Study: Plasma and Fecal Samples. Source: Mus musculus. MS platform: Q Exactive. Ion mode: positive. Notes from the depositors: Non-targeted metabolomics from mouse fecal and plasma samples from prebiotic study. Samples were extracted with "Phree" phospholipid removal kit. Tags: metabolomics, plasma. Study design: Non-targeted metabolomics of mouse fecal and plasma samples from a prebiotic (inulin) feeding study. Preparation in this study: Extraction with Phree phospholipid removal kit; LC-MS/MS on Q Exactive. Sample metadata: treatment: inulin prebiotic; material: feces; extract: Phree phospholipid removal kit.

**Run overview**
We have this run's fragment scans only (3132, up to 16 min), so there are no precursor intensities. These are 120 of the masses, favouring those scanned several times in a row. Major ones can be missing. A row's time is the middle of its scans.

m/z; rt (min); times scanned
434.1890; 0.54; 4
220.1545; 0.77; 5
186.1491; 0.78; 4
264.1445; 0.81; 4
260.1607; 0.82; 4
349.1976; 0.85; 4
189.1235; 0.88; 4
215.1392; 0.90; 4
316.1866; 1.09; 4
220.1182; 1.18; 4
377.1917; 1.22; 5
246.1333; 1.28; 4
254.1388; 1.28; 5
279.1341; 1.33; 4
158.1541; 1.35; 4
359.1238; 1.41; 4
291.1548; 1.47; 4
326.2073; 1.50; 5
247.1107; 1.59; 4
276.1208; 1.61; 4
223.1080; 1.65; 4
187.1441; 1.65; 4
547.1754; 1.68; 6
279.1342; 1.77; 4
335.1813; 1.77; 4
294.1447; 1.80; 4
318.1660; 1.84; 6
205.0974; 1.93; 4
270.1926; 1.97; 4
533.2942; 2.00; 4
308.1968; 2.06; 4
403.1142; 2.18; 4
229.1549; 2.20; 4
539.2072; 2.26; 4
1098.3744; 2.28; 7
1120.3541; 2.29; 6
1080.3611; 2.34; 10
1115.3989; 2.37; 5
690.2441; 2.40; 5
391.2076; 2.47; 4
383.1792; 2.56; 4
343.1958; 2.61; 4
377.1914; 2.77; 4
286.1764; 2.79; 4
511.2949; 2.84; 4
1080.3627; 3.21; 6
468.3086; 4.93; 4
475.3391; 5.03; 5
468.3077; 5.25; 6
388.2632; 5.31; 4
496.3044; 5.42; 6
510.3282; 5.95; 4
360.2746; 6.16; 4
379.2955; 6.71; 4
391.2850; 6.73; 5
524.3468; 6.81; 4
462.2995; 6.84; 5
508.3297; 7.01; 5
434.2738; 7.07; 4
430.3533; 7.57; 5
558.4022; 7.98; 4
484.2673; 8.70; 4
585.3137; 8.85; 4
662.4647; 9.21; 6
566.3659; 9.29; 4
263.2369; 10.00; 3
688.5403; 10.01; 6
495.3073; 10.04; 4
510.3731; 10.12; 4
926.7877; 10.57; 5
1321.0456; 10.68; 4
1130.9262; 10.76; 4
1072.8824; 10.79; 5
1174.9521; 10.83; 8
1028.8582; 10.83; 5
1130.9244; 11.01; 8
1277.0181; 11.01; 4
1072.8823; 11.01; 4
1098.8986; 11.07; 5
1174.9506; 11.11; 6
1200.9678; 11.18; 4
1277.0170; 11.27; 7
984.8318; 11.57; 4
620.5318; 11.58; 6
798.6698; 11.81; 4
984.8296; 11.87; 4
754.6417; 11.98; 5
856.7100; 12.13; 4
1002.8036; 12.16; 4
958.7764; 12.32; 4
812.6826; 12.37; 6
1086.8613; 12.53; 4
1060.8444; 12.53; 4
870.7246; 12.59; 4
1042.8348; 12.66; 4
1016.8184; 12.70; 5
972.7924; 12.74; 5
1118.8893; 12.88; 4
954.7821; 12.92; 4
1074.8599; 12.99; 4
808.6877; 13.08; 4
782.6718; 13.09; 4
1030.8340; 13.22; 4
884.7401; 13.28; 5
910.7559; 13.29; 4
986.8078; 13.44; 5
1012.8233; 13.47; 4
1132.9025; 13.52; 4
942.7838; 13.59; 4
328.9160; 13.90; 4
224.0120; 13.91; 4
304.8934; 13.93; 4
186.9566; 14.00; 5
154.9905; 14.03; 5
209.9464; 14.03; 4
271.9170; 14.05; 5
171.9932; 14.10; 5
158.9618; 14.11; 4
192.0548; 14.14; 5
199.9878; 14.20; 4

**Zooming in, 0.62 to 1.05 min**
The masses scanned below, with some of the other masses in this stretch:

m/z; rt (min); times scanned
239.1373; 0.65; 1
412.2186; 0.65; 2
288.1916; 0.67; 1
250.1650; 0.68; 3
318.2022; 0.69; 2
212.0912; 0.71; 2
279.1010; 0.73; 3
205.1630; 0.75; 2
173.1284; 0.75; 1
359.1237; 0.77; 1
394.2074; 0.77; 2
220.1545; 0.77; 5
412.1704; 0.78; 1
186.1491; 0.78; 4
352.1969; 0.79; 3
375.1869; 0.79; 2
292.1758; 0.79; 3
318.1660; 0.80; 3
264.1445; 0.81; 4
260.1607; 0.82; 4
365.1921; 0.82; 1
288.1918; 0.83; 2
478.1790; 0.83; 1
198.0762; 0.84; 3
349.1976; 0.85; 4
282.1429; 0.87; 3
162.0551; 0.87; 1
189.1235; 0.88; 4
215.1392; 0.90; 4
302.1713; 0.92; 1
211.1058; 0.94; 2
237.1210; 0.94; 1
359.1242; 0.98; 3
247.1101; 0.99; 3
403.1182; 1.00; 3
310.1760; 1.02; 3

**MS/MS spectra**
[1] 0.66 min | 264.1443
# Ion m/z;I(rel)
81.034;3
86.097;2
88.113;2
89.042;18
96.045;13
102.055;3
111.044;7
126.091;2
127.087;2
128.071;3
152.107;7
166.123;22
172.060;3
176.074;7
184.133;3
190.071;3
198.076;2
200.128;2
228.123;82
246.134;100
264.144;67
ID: [M+H]+ of C11H21NO6; a weak lead is 3,4,5,6-tetrahydroxy-N-(3-methylbutyl)oxane-2-carboxamide, CC(C)CCNC(=O)C1OC(O)C(O)C(O)C1O or something close to it. Estimated probability 0.56. Class: Organooxygen compounds.
Fragment ions:
- 96.045 C5H6NO+
- 111.044 C6H7O2+
- 152.107 C9H14NO+
- 166.123 C10H16NO+
- 228.123 C11H18NO4+ (2 H2O lost)
- 246.134 C11H20NO5+ (H2O lost)
- 264.144 precursor

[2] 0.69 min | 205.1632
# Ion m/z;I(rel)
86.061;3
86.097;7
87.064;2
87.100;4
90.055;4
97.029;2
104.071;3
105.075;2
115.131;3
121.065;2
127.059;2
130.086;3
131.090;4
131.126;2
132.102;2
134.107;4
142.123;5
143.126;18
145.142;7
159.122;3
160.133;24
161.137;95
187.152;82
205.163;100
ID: Best ion formula, uncertain: C10H22NO3+. What was isolated is the M+1 isotope of that ion.

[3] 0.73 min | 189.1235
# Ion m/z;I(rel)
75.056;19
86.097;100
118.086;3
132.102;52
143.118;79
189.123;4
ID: Ion formula C8H17N2O3+; adduct and structure open. Estimated probability 1.00. Class: Carboxylic acids and derivatives.
Fragment ions:
- 75.056 C2H7N2O+
- 86.097 C5H12N+
- 132.102 C6H14NO2+ (C2H3NO lost)
- 143.118 C7H15N2O+ (CH2O2 lost)
- 189.123 precursor

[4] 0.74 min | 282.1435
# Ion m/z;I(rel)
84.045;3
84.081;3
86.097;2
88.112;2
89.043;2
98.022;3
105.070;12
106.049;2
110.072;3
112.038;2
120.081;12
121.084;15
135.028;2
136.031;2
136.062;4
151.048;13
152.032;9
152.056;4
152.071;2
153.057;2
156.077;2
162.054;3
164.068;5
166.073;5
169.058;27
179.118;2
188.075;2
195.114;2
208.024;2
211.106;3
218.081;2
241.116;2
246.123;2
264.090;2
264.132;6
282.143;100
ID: Best ion formula, uncertain: C11H21N3NaO4+. This ion alone may not settle the call. Estimated probability 0.54.
Fragment ions:
- 84.045 C4H6NO+
- 84.081 C5H10N+
- 86.097 C5H12N+
- 88.112 C5H14N+
- 98.022 C2H5NNaO2+
- 105.070 C8H9+
- 106.049 C3H8NO3+
- 110.072 C5H8N3+
- 112.038 C3H7NNaO2+
- 120.081 C8H10N+
- 151.048 C5H8N2NaO2+
- 152.032 C5H7NNaO3+
- 152.071 C8H10NO2+
- 156.077 C6H10N3O2+
- 162.054 C9H8NO2+
- 164.068 C7H11NNaO2+
- 169.058 C5H10N2NaO3+
- 179.118 C10H15N2O+
- 195.114 C10H15N2O2+
- 211.106 C8H16N2NaO3+ (C3H5NO lost)
- 241.116 C9H18N2NaO4+ (C2H3N lost)
- 264.132 C11H19N3NaO3+ (H2O lost)
- 282.143 precursor

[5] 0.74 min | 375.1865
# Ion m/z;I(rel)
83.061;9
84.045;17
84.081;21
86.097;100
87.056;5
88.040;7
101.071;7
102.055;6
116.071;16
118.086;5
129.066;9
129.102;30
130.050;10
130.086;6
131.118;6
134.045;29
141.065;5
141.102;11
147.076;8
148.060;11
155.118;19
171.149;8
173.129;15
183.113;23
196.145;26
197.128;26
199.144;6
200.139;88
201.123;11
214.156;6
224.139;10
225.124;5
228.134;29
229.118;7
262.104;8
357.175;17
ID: [M+H]+ of C15H26N4O7; a weak lead is Leu-Asp-Gln, CC(C)CC(N)C(=O)NC(CC(=O)O)C(=O)NC(CCC(N)=O)C(=O)O or something close to it. Estimated probability 0.52.
Fragment ions:
- 83.061 C4H7N2+
- 84.045 C4H6NO+
- 84.081 C5H10N+
- 86.097 C5H12N+
- 87.056 C3H7N2O+
- 88.040 C3H6NO2+
- 101.071 C4H9N2O+
- 102.055 C4H8NO2+
- 116.071 C5H10NO2+
- 118.086 C5H12NO2+
- 129.066 C5H9N2O2+
- 129.102 C6H13N2O+
- 130.050 C5H8NO3+
- 130.086 C6H12NO2+
- 131.118 C6H15N2O+
- 134.045 C4H8NO4+
- 141.065 C6H9N2O2+
- 141.102 C7H13N2O+
- 147.076 C5H11N2O3+
- 148.060 C5H10NO4+
- 155.118 C8H15N2O+
- 171.149 C9H19N2O+
- 173.129 C8H17N2O2+
- 183.113 C9H15N2O2+
- 196.145 C10H18N3O+
- 197.128 C10H17N2O2+
- 199.144 C10H19N2O2+
- 200.139 C9H18N3O2+
- 201.123 C9H17N2O3+
- 214.156 C10H20N3O2+
- 224.139 C11H18N3O2+
- 225.124 C11H17N2O3+
- 228.134 C10H18N3O3+
- 229.118 C10H17N2O4+
- 262.104 C9H16N3O6+

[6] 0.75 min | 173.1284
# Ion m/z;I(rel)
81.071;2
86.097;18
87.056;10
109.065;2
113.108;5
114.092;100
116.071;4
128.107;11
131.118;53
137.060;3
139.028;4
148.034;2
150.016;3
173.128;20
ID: Likely N-(4-acetamidobutyl)acetamide, CC(=O)NCCCCNC(C)=O (C8H16N2O2, [M+H]+). Estimated probability 0.74. Class: Carboxylic acids and derivatives.
Fragment ions:
- 86.097 C5H12N+ (C3H5NO2 lost)
- 87.056 C3H7N2O+ (C5H10O lost)
- 113.108 C6H13N2+ (C2H4O2 lost)
- 114.092 C6H12NO+ (C2H5NO lost)
- 128.107 C7H14NO+ (CH3NO lost)
- 131.118 C6H15N2O+ (C2H2O lost)
- 173.128 precursor
Possible structures for C8H16N2O2 [M+H]+ (probability):
- 0.74 N-(4-acetamidobutyl)acetamide, CC(=O)NCCCCNC(C)=O
- 0.26 other

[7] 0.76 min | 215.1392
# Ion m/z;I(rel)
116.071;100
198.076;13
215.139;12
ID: C10H19N2O3+; most likely C10H18N2O3 as [M+H]+. No structure assigned. Estimated probability 0.85. Class: Carboxylic acids and derivatives.
Fragment ions:
- 116.071 C5H10NO2+ (C5H9NO lost)
- 215.139 precursor
Possible structures for C10H18N2O3 [M+H]+ (probability):
- 0.37 Valylproline, CC(C)C(N)C(=O)N1CCCC1C(=O)O
- 0.63 other

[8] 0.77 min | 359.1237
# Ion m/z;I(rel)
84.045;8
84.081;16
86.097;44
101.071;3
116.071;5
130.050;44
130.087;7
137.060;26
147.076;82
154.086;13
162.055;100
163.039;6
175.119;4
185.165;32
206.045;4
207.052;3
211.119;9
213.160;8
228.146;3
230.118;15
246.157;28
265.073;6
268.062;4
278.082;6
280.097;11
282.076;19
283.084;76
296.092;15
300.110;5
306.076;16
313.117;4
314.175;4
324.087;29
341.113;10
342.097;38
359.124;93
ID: Best ion formula, uncertain: C18H19N2O6+. Estimated probability 0.77.
Fragment ions:
- 84.045 C4H6NO+
- 84.081 C5H10N+
- 86.097 C5H12N+
- 116.071 C5H10NO2+
- 130.050 C5H8NO3+
- 130.087 C6H12NO2+
- 137.060 C8H9O2+
- 147.076 C5H11N2O3+
- 154.086 C8H12NO2+
- 162.055 C9H8NO2+
- 163.039 C9H7O3+
- 206.045 C10H8NO4+
- 230.118 C14H16NO2+
- 268.062 C15H10NO4+ (C3H9NO2 lost)
- 278.082 C17H12NO3+
- 280.097 C17H14NO3+ (CH5NO3 lost)
- 282.076 C16H12NO4+ (C2H7NO2 lost)
- 283.084 C16H13NO4+•
- 296.092 C17H14NO4+ (CH5NO2 lost)
- 306.076 C18H12NO4+ (2 H2O + NH3 lost)
- 324.087 C18H14NO5+ (H2O + NH3 lost)
- 341.113 C18H17N2O5+ (H2O lost)
- 342.097 C18H16NO6+ (NH3 lost)
- 359.124 precursor

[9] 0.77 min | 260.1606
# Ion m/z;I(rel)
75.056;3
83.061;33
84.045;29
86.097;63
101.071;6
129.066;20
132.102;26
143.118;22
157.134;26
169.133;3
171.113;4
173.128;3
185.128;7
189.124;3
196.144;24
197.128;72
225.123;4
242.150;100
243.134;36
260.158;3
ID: C11H22N3O4+; most likely C11H21N3O4 as [M+H]+. No structure assigned. Estimated probability 0.99. Class: Carboxylic acids and derivatives.
Fragment ions:
- 83.061 C4H7N2+
- 84.045 C4H6NO+
- 86.097 C5H12N+
- 101.071 C4H9N2O+
- 129.066 C5H9N2O2+
- 132.102 C6H14NO2+
- 143.118 C7H15N2O+
- 157.134 C8H17N2O+
- 185.128 C9H17N2O2+ (C2H5NO2 lost)
- 196.144 C10H18N3O+ (CH2O2 + H2O lost)
- 197.128 C10H17N2O2+ (CH5NO2 lost)
- 225.123 C11H17N2O3+ (H2O + NH3 lost)
- 242.150 C11H20N3O3+ (H2O lost)
- 243.134 C11H19N2O4+ (NH3 lost)
- 260.158 precursor
Possible structures for C11H21N3O4 [M+H]+ (probability):
- 0.10 Gln-Ile, CCC(C)C(NC(=O)C(N)CCC(N)=O)C(=O)O
- 0.06 Gln-Leu, CC(C)CC(NC(=O)C(N)CCC(N)=O)C(=O)O
- 0.84 other

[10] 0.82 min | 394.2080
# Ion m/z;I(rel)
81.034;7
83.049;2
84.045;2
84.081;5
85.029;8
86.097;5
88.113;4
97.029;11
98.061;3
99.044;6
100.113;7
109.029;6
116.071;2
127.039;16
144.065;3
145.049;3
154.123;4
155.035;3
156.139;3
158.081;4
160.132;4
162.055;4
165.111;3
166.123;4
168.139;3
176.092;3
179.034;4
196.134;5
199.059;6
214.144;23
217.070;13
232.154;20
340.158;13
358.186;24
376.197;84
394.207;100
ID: Tentative formulas, best first: C17H32NO9+, score 0.81. If right, neutral C17H31NO9, [M+H]+. If C17H32NO9+: assigned ions: 376.197 C17H30NO8+, 358.186 C17H28NO7+, 232.154 C11H22NO4+, 217.070 C9H13O6+, 214.144 C11H20NO3+, 196.134 C11H18NO2+, 179.034 C9H7O4+, 176.092 C7H14NO4+, 166.123 C10H16NO+, 162.055 C9H8NO2+, 160.132 C8H18NO2+, 158.081 C7H12NO3+, 154.123 C9H16NO+, 127.039 C6H7O3+, 109.029 C6H5O2+, 100.113 C6H14N+, 99.044 C5H7O2+, 97.029 C5H5O2+, 88.113 C5H14N+, 86.097 C5H12N+, 85.029 C4H5O2+, 84.081 C5H10N+, 81.034 C5H5O+.

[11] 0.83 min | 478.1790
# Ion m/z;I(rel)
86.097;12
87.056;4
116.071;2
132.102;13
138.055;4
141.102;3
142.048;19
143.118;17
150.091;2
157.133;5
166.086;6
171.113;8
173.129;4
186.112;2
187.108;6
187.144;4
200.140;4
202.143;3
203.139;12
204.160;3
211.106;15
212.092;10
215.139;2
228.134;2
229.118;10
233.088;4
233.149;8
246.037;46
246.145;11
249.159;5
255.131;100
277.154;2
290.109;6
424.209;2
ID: Tentative formulas, best first: C20H29N3NaO9+, score 0.15. Fragments with one fitting formula: 171.113 C8H15N2O2+, 143.118 C7H15N2O+, 132.102 C6H14NO2+, 86.097 C5H12N+.

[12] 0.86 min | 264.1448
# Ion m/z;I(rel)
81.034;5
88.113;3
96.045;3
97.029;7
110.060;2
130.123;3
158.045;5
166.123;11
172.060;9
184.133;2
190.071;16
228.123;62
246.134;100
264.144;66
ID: [M+H]+ of C11H21NO6; a weak lead is 3,4,5,6-tetrahydroxy-N-(3-methylbutyl)oxane-2-carboxamide, CC(C)CCNC(=O)C1OC(O)C(O)C(O)C1O or something close to it. Estimated probability 0.58. Class: Organooxygen compounds.
Fragment ions:
- 81.034 C5H5O+
- 97.029 C5H5O2+
- 166.123 C10H16NO+
- 190.071 C7H12NO5+ (C4H10O lost)
- 228.123 C11H18NO4+ (2 H2O lost)
- 246.134 C11H20NO5+ (H2O lost)
- 264.144 precursor

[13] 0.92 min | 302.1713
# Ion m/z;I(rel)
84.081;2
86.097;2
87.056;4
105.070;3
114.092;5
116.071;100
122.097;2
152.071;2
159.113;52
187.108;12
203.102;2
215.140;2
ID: Likely Ser-Val-Pro, CC(C)C(NC(=O)C(N)CO)C(=O)N1CCCC1C(=O)O or a close isomer (C13H23N3O5, [M+H]+). Estimated probability 0.71. Class: Carboxylic acids and derivatives.
Fragment ions:
- 87.056 C3H7N2O+
- 114.092 C6H12NO+
- 116.071 C5H10NO2+
- 159.113 C7H15N2O2+
- 187.108 C8H15N2O3+

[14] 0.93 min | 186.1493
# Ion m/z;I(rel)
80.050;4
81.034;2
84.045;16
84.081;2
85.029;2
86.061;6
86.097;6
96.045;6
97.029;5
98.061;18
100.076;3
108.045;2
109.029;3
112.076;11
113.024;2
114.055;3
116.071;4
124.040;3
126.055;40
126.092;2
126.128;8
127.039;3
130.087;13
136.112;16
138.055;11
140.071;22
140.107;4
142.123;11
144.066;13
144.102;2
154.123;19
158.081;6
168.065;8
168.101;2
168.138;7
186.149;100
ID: C10H20NO2+; most likely C10H19NO2 as [M+H]+. No structure assigned. Estimated probability 0.83.
Fragment ions:
- 80.050 C5H6N+
- 81.034 C5H5O+
- 84.045 C4H6NO+
- 84.081 C5H10N+
- 85.029 C4H5O2+
- 86.061 C4H8NO+
- 86.097 C5H12N+
- 96.045 C5H6NO+
- 97.029 C5H5O2+
- 98.061 C5H8NO+ (C5H12O lost)
- 100.076 C5H10NO+ (C5H10O lost)
- 112.076 C6H10NO+ (C4H10O lost)
- 114.055 C5H8NO2+ (C5H12 lost)
- 116.071 C5H10NO2+ (C5H10 lost)
- 126.092 C7H12NO+ (C3H8O lost)
- 126.128 C8H16N+ (C2H4O2 lost)
- 130.087 C6H12NO2+ (C4H8 lost)
- 136.112 C9H14N+
- 140.107 C8H14NO+ (C2H6O lost)
- 142.123 C8H16NO+ (C2H4O lost)
- 144.102 C7H14NO2+ (C3H6 lost)
- 154.123 C9H16NO+ (CH4O lost)
- 168.138 C10H18NO+ (H2O lost)
- 186.149 precursor

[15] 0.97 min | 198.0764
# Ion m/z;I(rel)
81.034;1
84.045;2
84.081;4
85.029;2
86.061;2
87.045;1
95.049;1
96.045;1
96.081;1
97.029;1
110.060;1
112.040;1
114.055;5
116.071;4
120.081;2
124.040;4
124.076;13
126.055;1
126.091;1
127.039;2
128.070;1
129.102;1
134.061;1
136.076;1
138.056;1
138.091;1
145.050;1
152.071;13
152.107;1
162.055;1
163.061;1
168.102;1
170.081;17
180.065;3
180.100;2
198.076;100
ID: Ion formula C9H12NO4+; adduct and structure open. Estimated probability 1.00.
Fragment ions:
- 81.034 C5H5O+
- 84.045 C4H6NO+
- 84.081 C5H10N+
- 85.029 C4H5O2+
- 86.061 C4H8NO+
- 110.060 C6H8NO+ (C3H4O3 lost)
- 112.040 C5H6NO2+ (C4H6O2 lost)
- 114.055 C5H8NO2+ (C4H4O2 lost)
- 116.071 C5H10NO2+ (C4H2O2 lost)
- 120.081 C8H10N+ (CH2O4 lost)
- 124.040 C6H6NO2+ (C3H6O2 lost)
- 124.076 C7H10NO+ (C2H2O3 lost)
- 126.055 C6H8NO2+ (C3H4O2 lost)
- 126.091 C7H12NO+ (C2O3 lost)
- 127.039 C6H7O3+ (C3H5NO lost)
- 136.076 C8H10NO+ (CH2O3 lost)
- 138.056 C7H8NO2+ (C2H4O2 lost)
- 145.050 C6H9O4+ (C3H3N lost)
- 152.071 C8H10NO2+ (CH2O2 lost)
- 170.081 C8H12NO3+ (CO lost)
- 180.065 C9H10NO3+ (H2O lost)
- 198.076 precursor

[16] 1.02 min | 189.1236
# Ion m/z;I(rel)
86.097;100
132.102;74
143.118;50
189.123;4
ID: Ion formula C8H17N2O3+; adduct and structure open. Estimated probability 1.00. Class: Carboxylic acids and derivatives. Possibly formed in the source.
Fragment ions:
- 86.097 C5H12N+
- 132.102 C6H14NO2+ (C2H3NO lost)
- 143.118 C7H15N2O+ (CH2O2 lost)
- 189.123 precursor

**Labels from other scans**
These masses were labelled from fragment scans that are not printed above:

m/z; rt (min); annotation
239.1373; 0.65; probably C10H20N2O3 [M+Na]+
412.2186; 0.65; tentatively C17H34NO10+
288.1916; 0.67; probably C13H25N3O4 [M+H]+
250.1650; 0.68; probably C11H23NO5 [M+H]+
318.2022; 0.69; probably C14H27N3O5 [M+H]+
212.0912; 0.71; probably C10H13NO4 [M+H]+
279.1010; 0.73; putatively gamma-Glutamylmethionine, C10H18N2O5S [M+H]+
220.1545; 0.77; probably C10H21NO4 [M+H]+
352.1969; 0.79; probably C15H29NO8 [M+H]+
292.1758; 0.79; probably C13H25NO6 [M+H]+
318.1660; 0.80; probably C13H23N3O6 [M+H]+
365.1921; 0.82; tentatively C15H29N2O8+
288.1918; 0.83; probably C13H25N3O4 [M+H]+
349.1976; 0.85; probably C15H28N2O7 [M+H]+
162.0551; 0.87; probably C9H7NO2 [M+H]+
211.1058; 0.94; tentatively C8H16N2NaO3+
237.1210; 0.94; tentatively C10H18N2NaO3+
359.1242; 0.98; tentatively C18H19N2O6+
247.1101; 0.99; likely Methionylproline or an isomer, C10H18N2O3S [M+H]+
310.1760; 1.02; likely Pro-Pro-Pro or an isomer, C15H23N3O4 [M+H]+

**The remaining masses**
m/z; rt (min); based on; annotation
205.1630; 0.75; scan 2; perhaps an isotope peak of C10H22NO3+
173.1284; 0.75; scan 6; likely N-(4-acetamidobutyl)acetamide, C8H16N2O2 [M+H]+
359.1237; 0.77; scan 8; tentatively C18H19N2O6+
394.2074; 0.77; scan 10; unknown
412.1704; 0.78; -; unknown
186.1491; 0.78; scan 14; probably C10H19NO2 [M+H]+
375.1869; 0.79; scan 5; tentatively Leu-Asp-Gln or an isomer, C15H26N4O7 [M+H]+
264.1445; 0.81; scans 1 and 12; tentatively 3,4,5,6-tetrahydroxy-N-(3-methylbutyl)oxane-2-carboxamide or an isomer, C11H21NO6 [M+H]+
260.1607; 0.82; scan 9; probably C11H21N3O4 [M+H]+
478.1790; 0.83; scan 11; unknown
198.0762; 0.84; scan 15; C9H12NO4+
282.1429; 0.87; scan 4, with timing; probably [M+Na]+ of the molecule that gives 260.1607 (C11H21N3O4)
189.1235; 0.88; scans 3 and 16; C8H17N2O3+
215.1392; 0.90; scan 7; probably C10H18N2O3 [M+H]+
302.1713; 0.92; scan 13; likely Ser-Val-Pro or an isomer, C13H23N3O5 [M+H]+
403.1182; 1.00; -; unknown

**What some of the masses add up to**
- At 0.82 min, 2 masses probably come from one molecule, C11H21N3O4: 260.1607 [M+H]+ and 282.1429 [M+Na]+.